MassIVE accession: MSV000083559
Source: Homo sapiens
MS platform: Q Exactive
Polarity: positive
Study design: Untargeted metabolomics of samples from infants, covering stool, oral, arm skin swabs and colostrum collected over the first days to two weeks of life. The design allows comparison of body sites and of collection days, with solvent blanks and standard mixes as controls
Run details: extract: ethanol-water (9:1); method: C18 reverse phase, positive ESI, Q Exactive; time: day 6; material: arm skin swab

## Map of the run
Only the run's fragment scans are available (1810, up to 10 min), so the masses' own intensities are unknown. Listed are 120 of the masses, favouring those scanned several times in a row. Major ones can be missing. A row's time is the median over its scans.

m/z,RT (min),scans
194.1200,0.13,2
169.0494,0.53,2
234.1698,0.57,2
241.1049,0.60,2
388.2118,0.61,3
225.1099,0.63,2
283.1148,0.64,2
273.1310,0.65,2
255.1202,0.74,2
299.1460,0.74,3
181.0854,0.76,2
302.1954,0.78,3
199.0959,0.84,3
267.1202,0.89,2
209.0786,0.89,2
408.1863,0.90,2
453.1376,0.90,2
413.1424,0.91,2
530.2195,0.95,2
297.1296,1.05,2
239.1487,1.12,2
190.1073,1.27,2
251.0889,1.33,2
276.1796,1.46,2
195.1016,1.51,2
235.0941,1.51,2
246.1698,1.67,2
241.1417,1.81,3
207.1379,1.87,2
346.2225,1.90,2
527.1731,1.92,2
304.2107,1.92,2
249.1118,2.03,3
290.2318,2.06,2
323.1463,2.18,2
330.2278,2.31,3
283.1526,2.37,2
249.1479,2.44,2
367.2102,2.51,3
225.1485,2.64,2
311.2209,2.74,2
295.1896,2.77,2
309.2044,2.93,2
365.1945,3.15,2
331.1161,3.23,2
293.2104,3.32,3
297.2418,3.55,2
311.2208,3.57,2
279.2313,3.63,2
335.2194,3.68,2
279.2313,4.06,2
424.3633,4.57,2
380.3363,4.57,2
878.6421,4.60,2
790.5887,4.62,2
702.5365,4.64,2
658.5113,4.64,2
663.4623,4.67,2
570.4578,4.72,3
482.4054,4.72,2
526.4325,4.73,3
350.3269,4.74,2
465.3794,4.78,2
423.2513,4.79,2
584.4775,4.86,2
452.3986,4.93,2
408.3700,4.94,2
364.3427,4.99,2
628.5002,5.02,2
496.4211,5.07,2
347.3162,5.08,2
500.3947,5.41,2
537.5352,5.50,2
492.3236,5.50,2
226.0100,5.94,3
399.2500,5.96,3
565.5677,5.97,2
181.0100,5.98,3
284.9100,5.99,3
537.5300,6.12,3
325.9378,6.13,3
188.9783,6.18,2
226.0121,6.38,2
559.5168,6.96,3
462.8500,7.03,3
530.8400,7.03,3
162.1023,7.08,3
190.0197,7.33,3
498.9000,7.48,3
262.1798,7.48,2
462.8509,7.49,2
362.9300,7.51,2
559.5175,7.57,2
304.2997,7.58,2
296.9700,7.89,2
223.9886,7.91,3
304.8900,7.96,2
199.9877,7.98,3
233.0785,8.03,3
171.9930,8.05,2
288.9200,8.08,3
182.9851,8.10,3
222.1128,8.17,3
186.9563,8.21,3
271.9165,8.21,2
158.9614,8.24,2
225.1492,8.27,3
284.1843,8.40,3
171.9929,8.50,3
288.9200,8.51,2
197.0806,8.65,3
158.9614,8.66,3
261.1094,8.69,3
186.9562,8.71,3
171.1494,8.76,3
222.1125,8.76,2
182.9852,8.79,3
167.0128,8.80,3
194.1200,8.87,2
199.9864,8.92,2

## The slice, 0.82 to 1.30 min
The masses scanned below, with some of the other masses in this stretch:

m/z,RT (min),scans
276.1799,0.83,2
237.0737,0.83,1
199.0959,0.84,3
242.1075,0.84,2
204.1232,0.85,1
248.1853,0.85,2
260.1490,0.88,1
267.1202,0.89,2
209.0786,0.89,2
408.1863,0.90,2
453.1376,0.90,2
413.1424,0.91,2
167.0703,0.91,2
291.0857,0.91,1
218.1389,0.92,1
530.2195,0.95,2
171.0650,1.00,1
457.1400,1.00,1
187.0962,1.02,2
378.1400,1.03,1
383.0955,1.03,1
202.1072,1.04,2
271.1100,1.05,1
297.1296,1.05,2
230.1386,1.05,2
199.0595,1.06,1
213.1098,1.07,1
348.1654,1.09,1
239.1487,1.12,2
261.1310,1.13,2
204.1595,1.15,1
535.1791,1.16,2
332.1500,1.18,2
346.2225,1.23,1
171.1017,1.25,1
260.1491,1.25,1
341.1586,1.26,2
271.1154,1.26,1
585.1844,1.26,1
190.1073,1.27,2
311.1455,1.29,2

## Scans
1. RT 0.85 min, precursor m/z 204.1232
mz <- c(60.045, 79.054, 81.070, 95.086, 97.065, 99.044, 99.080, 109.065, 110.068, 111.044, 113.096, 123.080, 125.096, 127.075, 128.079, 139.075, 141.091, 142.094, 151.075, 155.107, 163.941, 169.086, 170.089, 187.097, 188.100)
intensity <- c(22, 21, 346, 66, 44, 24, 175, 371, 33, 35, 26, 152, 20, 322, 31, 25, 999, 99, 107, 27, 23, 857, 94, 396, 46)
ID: Likely formula C9H14O4 ([M+NH4]+, ion C9H18NO4+).
Assigned peaks: 81.070 = C6H9+ loss of C3H9NO4; 95.086 = C7H11+ loss of C2H7NO4; 97.065 = C6H9O+ loss of C3H9NO3; 99.080 = C6H11O+ loss of C3H7NO3; 109.065 = C7H9O+; 123.080 = C8H11O+; 127.075 = C7H11O2+ loss of C2H7NO2; 141.091 = C8H13O2+ loss of CH5NO2; 151.075 = C9H11O2+ loss of 2 H2O + NH3; 169.086 = C9H13O3+ loss of H2O + NH3; 187.097 = C9H15O4+ loss of NH3

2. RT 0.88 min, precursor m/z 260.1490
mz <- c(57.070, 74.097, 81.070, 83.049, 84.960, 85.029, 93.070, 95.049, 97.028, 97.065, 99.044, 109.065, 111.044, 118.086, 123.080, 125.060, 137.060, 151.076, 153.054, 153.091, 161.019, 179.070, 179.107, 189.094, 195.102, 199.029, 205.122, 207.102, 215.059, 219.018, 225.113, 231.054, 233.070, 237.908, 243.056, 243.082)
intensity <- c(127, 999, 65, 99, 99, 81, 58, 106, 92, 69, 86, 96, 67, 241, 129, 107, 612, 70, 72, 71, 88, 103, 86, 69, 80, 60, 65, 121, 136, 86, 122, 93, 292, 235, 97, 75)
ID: Ion formula C12H22NO5+; adduct and structure open.
Assigned peaks: 57.070 = C4H9+; 81.070 = C6H9+ loss of C6H13NO5; 83.049 = C5H7O+ loss of C7H15NO4; 85.029 = C4H5O2+ loss of C8H17NO3; 93.070 = C7H9+ loss of C5H13NO5; 95.049 = C6H7O+ loss of C6H15NO4; 97.028 = C5H5O2+ loss of C7H17NO3; 97.065 = C6H9O+ loss of C6H13NO4; 99.044 = C5H7O2+ loss of C7H15NO3; 109.065 = C7H9O+ loss of C5H13NO4; 111.044 = C6H7O2+ loss of C6H15NO3; 123.080 = C8H11O+ loss of C4H11NO4; 125.060 = C7H9O2+ loss of C5H13NO3; 137.060 = C8H9O2+; 151.076 = C9H11O2+; 153.091 = C9H13O2+ loss of C3H9NO3; 179.070 = C10H11O3+; 179.107 = C11H15O2+; 195.102 = C11H15O3+; 207.102 = C12H15O3+ loss of 2 H2O + NH3; 225.113 = C12H17O4+ loss of H2O + NH3

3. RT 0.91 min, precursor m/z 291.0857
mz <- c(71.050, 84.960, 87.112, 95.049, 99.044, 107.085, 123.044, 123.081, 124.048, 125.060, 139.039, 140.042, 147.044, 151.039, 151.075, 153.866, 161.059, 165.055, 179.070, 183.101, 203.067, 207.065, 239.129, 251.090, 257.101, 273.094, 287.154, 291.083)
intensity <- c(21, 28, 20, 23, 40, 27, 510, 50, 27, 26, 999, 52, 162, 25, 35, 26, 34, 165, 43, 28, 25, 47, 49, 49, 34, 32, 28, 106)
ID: Neutral formula C15H14O6 ([M+H]+); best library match epicatechin, SMILES Oc1cc(O)c2c(c1)OC(c1ccc(O)c(O)c1)C(O)C2. Ambiguous: 3`,4,4`,5,7-Pentahydroxyflavan (Oc1cc(O)c2c(c1)OC(c1ccc(O)c(O)c1)CC2O) fits too. Compound class: Flavonoids.
Assigned peaks: 95.049 = C6H7O+ loss of C9H8O5; 123.044 = C7H7O2+ loss of C8H8O4; 139.039 = C7H7O3+ loss of C8H8O3; 147.044 = C9H7O2+ loss of C6H8O4; 151.039 = C8H7O3+ loss of C7H8O3; 161.059 = C10H9O2+ loss of C5H6O4; 165.055 = C9H9O3+ loss of C6H6O3; 179.070 = C10H11O3+ loss of C5H4O3; 207.065 = C11H11O4+ loss of C4H4O2

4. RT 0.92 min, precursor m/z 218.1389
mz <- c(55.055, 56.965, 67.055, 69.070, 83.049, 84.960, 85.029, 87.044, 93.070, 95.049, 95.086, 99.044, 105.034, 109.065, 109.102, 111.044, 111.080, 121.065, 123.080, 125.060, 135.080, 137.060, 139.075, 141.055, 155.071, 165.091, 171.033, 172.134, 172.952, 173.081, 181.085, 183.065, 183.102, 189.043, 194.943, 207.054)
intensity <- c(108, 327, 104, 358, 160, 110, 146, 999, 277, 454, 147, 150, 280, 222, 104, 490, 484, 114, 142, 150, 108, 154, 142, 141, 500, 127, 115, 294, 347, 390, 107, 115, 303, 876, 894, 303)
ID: Ion formula C10H20NO4+; adduct and structure open.
Assigned peaks: 55.055 = C4H7+ loss of C6H13NO4; 67.055 = C5H7+ loss of C5H13NO4; 69.070 = C5H9+ loss of C5H11NO4; 83.049 = C5H7O+ loss of C5H13NO3; 85.029 = C4H5O2+ loss of C6H15NO2; 87.044 = C4H7O2+ loss of C6H13NO2; 93.070 = C7H9+; 95.049 = C6H7O+; 95.086 = C7H11+ loss of C3H9NO4; 99.044 = C5H7O2+ loss of C5H13NO2; 105.034 = C7H5O+; 109.065 = C7H9O+; 109.102 = C8H13+ loss of C2H7NO4; 111.044 = C6H7O2+; 111.080 = C7H11O+ loss of C3H9NO3; 121.065 = C8H9O+; 123.080 = C8H11O+; 125.060 = C7H9O2+; 135.080 = C9H11O+; 137.060 = C8H9O2+; 139.075 = C8H11O2+; 141.055 = C7H9O3+; 155.071 = C8H11O3+; 165.091 = C10H13O2+ loss of 2 H2O + NH3; 172.134 = C9H18NO2+ loss of CH2O2; 173.081 = C8H13O4+ loss of C2H7N; 183.102 = C10H15O3+ loss of H2O + NH3

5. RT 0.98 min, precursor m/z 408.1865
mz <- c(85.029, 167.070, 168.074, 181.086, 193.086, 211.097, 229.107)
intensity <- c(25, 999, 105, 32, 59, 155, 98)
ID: [M+NH4]+ of C17H26O10; a weak lead is COc1cc(CC(O)CO)cc(OC)c1OC1OC(CO)C(O)C(O)C1O or something close to it.
Assigned peaks: 167.070 = C9H11O3+; 193.086 = C11H13O3+; 211.097 = C11H15O4+ loss of C6H15NO6; 229.107 = C11H17O5+ loss of C6H13NO5

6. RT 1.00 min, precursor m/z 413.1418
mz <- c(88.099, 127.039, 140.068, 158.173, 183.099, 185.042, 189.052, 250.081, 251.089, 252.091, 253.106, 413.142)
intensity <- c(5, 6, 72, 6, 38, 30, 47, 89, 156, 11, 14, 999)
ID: Appears at about the same time as scan 5, and the two masses fit one molecule, C17H26O10, as [M+NH4]+ there and [M+Na]+ here. So this ion is probably C17H26NaO10+.
Assigned peaks: 127.039 = C6H7O3+; 183.099 = C8H16NaO3+; 185.042 = C6H10NaO5+; 189.052 = C9H10NaO3+; 250.081 = C11H15NaO5+•; 251.089 = C11H16NaO5+ loss of C6H10O5; 413.142 = precursor
Candidates for C17H26O10 [M+Na]+, with the chance of each: COc1cc(CC(O)CO)cc(OC)c1OC1OC(CO)C(O)C(O)C1O: 48%; not listed: 52%

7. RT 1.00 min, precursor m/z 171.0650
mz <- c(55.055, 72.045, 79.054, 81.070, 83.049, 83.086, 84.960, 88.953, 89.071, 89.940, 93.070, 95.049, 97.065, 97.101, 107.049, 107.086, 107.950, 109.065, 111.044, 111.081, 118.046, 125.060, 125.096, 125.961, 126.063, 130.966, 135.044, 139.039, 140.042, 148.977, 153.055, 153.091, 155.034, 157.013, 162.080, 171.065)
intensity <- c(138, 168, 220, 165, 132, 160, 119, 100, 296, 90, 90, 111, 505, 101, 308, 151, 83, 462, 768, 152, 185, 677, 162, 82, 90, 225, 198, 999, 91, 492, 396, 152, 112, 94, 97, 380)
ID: Likely formula C8H10O4 ([M+H]+, ion C8H11O4+).
Assigned peaks: 55.055 = C4H7+ loss of C4H4O4; 79.054 = C6H7+ loss of C2H4O4; 81.070 = C6H9+ loss of C2H2O4; 83.049 = C5H7O+ loss of C3H4O3; 83.086 = C6H11+ loss of C2O4; 93.070 = C7H9+ loss of CH2O4; 95.049 = C6H7O+ loss of C2H4O3; 97.065 = C6H9O+ loss of C2H2O3; 107.049 = C7H7O+ loss of CH2O2 + H2O; 109.065 = C7H9O+ loss of CH2O3; 111.044 = C6H7O2+ loss of C2H4O2; 125.060 = C7H9O2+ loss of CH2O2; 135.044 = C8H7O2+ loss of 2 H2O; 139.039 = C7H7O3+ loss of CH4O; 153.055 = C8H9O3+ loss of H2O; 155.034 = C7H7O4+ loss of CH4; 171.065 = precursor

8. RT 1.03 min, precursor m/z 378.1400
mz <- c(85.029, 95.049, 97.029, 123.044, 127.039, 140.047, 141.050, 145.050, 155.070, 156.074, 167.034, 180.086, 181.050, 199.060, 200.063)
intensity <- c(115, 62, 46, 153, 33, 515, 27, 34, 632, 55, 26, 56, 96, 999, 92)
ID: [M+NH4]+ of C15H20O10: Glucosyringic acid, COc1cc(C(=O)O)cc(OC)c1OC1OC(CO)C(O)C(O)C1O, or an isomer much like it. Class: Tannins.
Assigned peaks: 85.029 = C4H5O2+; 95.049 = C6H7O+; 97.029 = C5H5O2+; 123.044 = C7H7O2+; 140.047 = C7H8O3+•; 155.070 = C8H11O3+; 180.086 = C6H14NO5+ loss of C9H10O5; 181.050 = C9H9O4+ loss of C6H15NO6; 199.060 = C9H11O5+ loss of C6H13NO5
Candidates for C15H20O10 [M+NH4]+, with the chance of each: Glucosyringic acid, COc1cc(C(=O)O)cc(OC)c1OC1OC(CO)C(O)C(O)C1O: 40%; Benzoic acid + 1O, 2MeO, O-Hex, COc1cc(C(=O)OC2OC(CO)C(O)C(O)C2O)cc(OC)c1O: 12%; not listed: 48%

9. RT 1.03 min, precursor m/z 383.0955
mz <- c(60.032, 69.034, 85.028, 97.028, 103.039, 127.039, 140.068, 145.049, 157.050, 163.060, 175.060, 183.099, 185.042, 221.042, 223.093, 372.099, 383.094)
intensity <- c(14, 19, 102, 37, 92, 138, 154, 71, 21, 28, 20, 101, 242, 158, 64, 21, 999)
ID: Comes out with scan 8, and the two masses fit one molecule, C15H20O10, as [M+NH4]+ there and [M+Na]+ here. That would make the ion C15H20NaO10+.
Assigned peaks: 69.034 = C4H5O+; 85.028 = C4H5O2+; 97.028 = C5H5O2+; 103.039 = C4H7O3+; 127.039 = C6H7O3+; 145.049 = C6H9O4+; 157.050 = C7H9O4+; 163.060 = C6H11O5+; 175.060 = C7H11O5+; 183.099 = C8H16NaO3+ loss of C7H4O7; 185.042 = C6H10NaO5+ loss of C9H10O5; 221.042 = C9H10NaO5+ loss of C6H10O5; 223.093 = C10H16NaO4+ loss of C5H4O6; 383.094 = precursor
Candidates for C15H20O10 [M+Na]+, with the chance of each: Glucosyringic acid, COc1cc(C(=O)O)cc(OC)c1OC1OC(CO)C(O)C(O)C1O: 6%; Benzoic acid + 1O, 2MeO, O-Hex, COc1cc(C(=O)OC2OC(CO)C(O)C(O)C2O)cc(OC)c1O: 4%; not listed: 90%

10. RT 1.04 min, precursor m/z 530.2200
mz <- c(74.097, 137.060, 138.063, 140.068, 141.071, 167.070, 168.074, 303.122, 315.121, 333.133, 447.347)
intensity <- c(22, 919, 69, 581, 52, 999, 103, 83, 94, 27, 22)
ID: Likely formula C24H32O12 ([M+NH4]+, ion C24H36NO12+).
Assigned peaks: 137.060 = C8H9O2+; 167.070 = C9H11O3+; 303.122 = C17H19O5+

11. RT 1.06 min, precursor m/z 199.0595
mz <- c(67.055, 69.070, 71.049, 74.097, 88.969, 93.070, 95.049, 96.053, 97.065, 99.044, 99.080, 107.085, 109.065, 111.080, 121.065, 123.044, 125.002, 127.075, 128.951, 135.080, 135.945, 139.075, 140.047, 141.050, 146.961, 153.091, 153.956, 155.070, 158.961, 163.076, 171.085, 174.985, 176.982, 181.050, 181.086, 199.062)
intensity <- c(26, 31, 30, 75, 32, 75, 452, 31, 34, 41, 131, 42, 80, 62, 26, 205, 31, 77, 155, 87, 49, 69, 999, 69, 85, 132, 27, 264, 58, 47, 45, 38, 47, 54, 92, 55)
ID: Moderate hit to Syringic acid, c1(O)c(OC)cc(C(=O)O)cc1OC; C9H10O5 as [M+H]+. The formula is firmer than the structure. Compound class: Benzene and substituted derivatives.
Assigned peaks: 67.055 = C5H7+ loss of C4H4O5; 95.049 = C6H7O+ loss of C3H4O4; 123.044 = C7H7O2+ loss of C2H4O3; 140.047 = C7H8O3+•; 155.070 = C8H11O3+ loss of CO2; 181.050 = C9H9O4+ loss of H2O; 199.062 = precursor

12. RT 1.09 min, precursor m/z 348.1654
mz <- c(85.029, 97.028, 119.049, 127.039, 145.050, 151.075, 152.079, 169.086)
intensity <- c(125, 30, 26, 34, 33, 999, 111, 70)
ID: Level 3: C15H22O8 | [M+NH4]+ | Homovanillyl alcohol 4-O-glucoside or isomer | COc1cc(CCO)ccc1OC1OC(CO)C(O)C(O)C1O. (Organooxygen compounds).
Assigned peaks: 85.029 = C4H5O2+; 119.049 = C8H7O+; 145.050 = C6H9O4+; 151.075 = C9H11O2+ loss of C6H15NO6; 169.086 = C9H13O3+ loss of C6H13NO5

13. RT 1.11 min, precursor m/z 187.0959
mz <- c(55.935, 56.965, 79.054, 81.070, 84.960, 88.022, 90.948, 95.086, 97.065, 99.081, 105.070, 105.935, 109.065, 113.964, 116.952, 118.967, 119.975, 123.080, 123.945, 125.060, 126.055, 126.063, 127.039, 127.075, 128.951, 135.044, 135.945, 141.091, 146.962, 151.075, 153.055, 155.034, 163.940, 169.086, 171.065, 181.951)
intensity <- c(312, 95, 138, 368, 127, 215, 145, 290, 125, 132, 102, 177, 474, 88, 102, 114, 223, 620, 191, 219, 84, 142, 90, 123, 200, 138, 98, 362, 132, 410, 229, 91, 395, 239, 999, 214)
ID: Ion formula C9H15O4+; adduct and structure open. May be an in-source fragment.
Assigned peaks: 79.054 = C6H7+ loss of C3H8O4; 81.070 = C6H9+ loss of C3H6O4; 95.086 = C7H11+ loss of C2H4O4; 97.065 = C6H9O+ loss of C3H6O3; 99.081 = C6H11O+ loss of C3H4O3; 105.070 = C8H9+; 109.065 = C7H9O+ loss of C2H6O3; 123.080 = C8H11O+ loss of CH2O2 + H2O; 125.060 = C7H9O2+ loss of C2H6O2; 127.039 = C6H7O3+ loss of C3H8O; 127.075 = C7H11O2+ loss of C2H4O2; 135.044 = C8H7O2+; 141.091 = C8H13O2+ loss of CH2O2; 151.075 = C9H11O2+ loss of 2 H2O; 153.055 = C8H9O3+; 169.086 = C9H13O3+ loss of H2O; 171.065 = C8H11O4+ loss of CH4

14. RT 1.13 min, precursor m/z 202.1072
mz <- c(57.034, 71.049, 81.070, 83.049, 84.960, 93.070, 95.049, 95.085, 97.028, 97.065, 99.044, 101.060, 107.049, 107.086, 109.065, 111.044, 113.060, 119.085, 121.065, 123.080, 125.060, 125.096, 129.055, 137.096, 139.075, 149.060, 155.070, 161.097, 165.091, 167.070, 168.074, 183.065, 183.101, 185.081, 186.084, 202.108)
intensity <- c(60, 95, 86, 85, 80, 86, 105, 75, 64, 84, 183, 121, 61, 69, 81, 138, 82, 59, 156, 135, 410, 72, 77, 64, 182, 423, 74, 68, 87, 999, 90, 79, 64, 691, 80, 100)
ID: Likely formula C9H12O4 ([M+NH4]+, ion C9H16NO4+).
Assigned peaks: 57.034 = C3H5O+ loss of C6H11NO3; 71.049 = C4H7O+ loss of C5H9NO3; 81.070 = C6H9+ loss of C3H7NO4; 83.049 = C5H7O+ loss of C4H9NO3; 93.070 = C7H9+ loss of C2H7NO4; 95.049 = C6H7O+ loss of C3H9NO3; 95.085 = C7H11+ loss of C2H5NO4; 97.028 = C5H5O2+ loss of C4H11NO2; 97.065 = C6H9O+ loss of C3H7NO3; 99.044 = C5H7O2+ loss of C4H9NO2; 101.060 = C5H9O2+ loss of C4H7NO2; 107.049 = C7H7O+; 107.086 = C8H11+ loss of CH5NO4; 109.065 = C7H9O+ loss of C2H7NO3; 111.044 = C6H7O2+ loss of C3H9NO2; 113.060 = C6H9O2+ loss of C3H7NO2; 121.065 = C8H9O+; 123.080 = C8H11O+ loss of CH5NO3; 125.060 = C7H9O2+ loss of C2H7NO2; 125.096 = C8H13O+ loss of CH3NO3; 129.055 = C6H9O3+ loss of C3H7NO; 139.075 = C8H11O2+ loss of CH5NO2; 149.060 = C9H9O2+ loss of 2 H2O + NH3; 155.070 = C8H11O3+ loss of CH5NO; 167.070 = C9H11O3+ loss of H2O + NH3; 185.081 = C9H13O4+ loss of NH3; 202.108 = precursor

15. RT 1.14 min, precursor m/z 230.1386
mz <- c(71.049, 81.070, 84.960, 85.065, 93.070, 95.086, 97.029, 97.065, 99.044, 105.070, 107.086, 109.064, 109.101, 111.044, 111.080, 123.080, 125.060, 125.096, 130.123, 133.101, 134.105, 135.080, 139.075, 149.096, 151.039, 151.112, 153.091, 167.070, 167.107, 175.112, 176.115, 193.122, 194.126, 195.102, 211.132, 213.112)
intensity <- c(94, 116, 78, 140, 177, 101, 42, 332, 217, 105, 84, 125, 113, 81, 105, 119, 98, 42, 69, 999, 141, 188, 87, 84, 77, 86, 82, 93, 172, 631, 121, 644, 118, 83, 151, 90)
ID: Likely formula C11H16O4 ([M+NH4]+, ion C11H20NO4+).
Assigned peaks: 71.049 = C4H7O+ loss of C7H13NO3; 81.070 = C6H9+ loss of C5H11NO4; 85.065 = C5H9O+ loss of C6H11NO3; 93.070 = C7H9+ loss of C4H11NO4; 95.086 = C7H11+ loss of C4H9NO4; 97.029 = C5H5O2+ loss of C6H15NO2; 97.065 = C6H9O+ loss of C5H11NO3; 99.044 = C5H7O2+ loss of C6H13NO2; 105.070 = C8H9+; 107.086 = C8H11+ loss of C3H9NO4; 109.064 = C7H9O+ loss of C4H11NO3; 109.101 = C8H13+ loss of C3H7NO4; 111.044 = C6H7O2+ loss of C5H13NO2; 111.080 = C7H11O+ loss of C4H9NO3; 123.080 = C8H11O+ loss of C3H9NO3; 125.060 = C7H9O2+ loss of C4H11NO2; 125.096 = C8H13O+ loss of C3H7NO3; 133.101 = C10H13+; 135.080 = C9H11O+; 139.075 = C8H11O2+ loss of C3H9NO2; 149.096 = C10H13O+; 151.112 = C10H15O+ loss of CH5NO3; 153.091 = C9H13O2+ loss of C2H7NO2; 167.070 = C9H11O3+; 167.107 = C10H15O2+ loss of CH5NO2; 195.102 = C11H15O3+ loss of H2O + NH3; 213.112 = C11H17O4+ loss of NH3

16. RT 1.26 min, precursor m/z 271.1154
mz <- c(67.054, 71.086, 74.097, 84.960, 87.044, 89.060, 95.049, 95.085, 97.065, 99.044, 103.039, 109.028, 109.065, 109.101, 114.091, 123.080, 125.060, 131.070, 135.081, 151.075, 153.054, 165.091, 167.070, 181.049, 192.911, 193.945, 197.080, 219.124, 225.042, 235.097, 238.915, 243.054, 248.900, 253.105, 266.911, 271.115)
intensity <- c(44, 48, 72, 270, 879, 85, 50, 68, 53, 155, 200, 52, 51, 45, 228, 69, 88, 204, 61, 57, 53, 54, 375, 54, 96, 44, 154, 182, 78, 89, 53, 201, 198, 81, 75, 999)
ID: Ion formula C11H20NaO6+; adduct and structure open. Another ion of the same compound would help confirm this.
Assigned peaks: 67.054 = C5H7+; 71.086 = C5H11+; 87.044 = C4H7O2+ loss of C7H13NaO4; 89.060 = C4H9O2+ loss of C7H11NaO4; 95.049 = C6H7O+; 95.085 = C7H11+ loss of C4H9NaO6; 97.065 = C6H9O+ loss of C5H11NaO5; 99.044 = C5H7O2+ loss of C6H13NaO4; 103.039 = C4H7O3+ loss of C7H13NaO3; 109.028 = C6H5O2+; 109.065 = C7H9O+; 109.101 = C8H13+ loss of C3H7NaO6; 123.080 = C8H11O+; 125.060 = C7H9O2+; 131.070 = C6H11O3+ loss of C5H9NaO3; 135.081 = C9H11O+; 151.075 = C9H11O2+; 153.054 = C8H9O3+; 165.091 = C10H13O2+; 167.070 = C9H11O3+; 197.080 = C10H13O4+; 219.124 = C10H19O5+ loss of CHNaO; 253.105 = C11H18NaO5+ loss of H2O; 271.115 = precursor

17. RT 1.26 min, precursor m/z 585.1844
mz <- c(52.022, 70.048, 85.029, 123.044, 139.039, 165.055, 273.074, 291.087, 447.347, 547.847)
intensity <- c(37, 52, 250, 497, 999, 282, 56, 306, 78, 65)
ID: Likely formula C26H32O15 ([M+H]+, ion C26H33O15+). Class: Flavonoids.
Assigned peaks: 85.029 = C4H5O2+; 123.044 = C7H7O2+; 139.039 = C7H7O3+; 165.055 = C9H9O3+; 273.074 = C15H13O5+; 291.087 = C15H15O6+

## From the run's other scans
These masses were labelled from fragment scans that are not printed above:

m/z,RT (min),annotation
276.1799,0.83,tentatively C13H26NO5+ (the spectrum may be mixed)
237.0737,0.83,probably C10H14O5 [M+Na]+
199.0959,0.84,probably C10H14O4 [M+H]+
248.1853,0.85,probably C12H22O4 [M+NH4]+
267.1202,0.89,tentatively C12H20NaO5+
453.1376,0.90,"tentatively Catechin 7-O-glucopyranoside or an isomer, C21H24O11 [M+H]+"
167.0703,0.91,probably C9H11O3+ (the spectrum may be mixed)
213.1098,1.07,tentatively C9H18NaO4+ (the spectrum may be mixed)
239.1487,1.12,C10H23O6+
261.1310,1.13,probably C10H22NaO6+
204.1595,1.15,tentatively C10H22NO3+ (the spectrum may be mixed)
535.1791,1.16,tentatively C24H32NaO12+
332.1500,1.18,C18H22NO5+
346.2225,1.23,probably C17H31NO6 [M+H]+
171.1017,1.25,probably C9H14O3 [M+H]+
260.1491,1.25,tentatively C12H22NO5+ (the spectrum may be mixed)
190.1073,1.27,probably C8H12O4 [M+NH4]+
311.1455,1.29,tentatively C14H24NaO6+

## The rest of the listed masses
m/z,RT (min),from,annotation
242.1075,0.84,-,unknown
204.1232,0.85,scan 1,probably C9H14O4 [M+NH4]+
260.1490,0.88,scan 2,C12H22NO5+
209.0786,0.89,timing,probably [M+Na]+ of the molecule that gives 204.1232 (C9H14O4)
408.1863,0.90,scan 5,"tentatively COc1cc(CC(O)CO)cc(OC)c1OC1OC(CO)C(O)C(O)C1O or an isomer, C17H26O10 [M+NH4]+"
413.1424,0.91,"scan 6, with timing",probably [M+Na]+ of the molecule that gives 408.1863 (tentatively COc1cc(CC(O)CO)cc(OC)c1OC1OC(CO)C(O)C(O)C1O or an isomer)
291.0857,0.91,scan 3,"putatively epicatechin or an isomer, C15H14O6 [M+H]+"
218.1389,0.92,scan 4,C10H20NO4+
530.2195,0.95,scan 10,probably C24H32O12 [M+NH4]+
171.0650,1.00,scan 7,probably C8H10O4 [M+H]+
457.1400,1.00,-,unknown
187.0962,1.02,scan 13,C9H15O4+
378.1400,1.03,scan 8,"Glucosyringic acid or an isomer, C15H20O10 [M+NH4]+"
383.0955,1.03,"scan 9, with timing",probably [M+Na]+ of the molecule that gives 378.1400 (Glucosyringic acid or an isomer)
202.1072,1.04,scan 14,probably C9H12O4 [M+NH4]+
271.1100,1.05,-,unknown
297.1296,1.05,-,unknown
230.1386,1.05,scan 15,probably C11H16O4 [M+NH4]+
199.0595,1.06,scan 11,"tentatively Syringic acid or an isomer, C9H10O5 [M+H]+"
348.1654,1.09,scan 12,"tentatively Homovanillyl alcohol 4-O-glucoside or an isomer, C15H22O8 [M+NH4]+"
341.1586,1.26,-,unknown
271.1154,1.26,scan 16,probably C11H20NaO6+
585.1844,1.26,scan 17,probably C26H32O15 [M+H]+

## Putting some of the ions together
- At 0.85 min, 2 masses probably come from one molecule, C9H14O4: 204.1232 [M+NH4]+ and 209.0786 [M+Na]+.
- At 0.90 min, 2 masses probably come from one molecule, tentatively COc1cc(CC(O)CO)cc(OC)c1OC1OC(CO)C(O)C(O)C1O or an isomer (C17H26O10): 408.1863 [M+NH4]+ and 413.1424 [M+Na]+.
- At 1.03 min, 2 masses probably come from one molecule, Glucosyringic acid or an isomer (C15H20O10): 378.1400 [M+NH4]+ and 383.0955 [M+Na]+.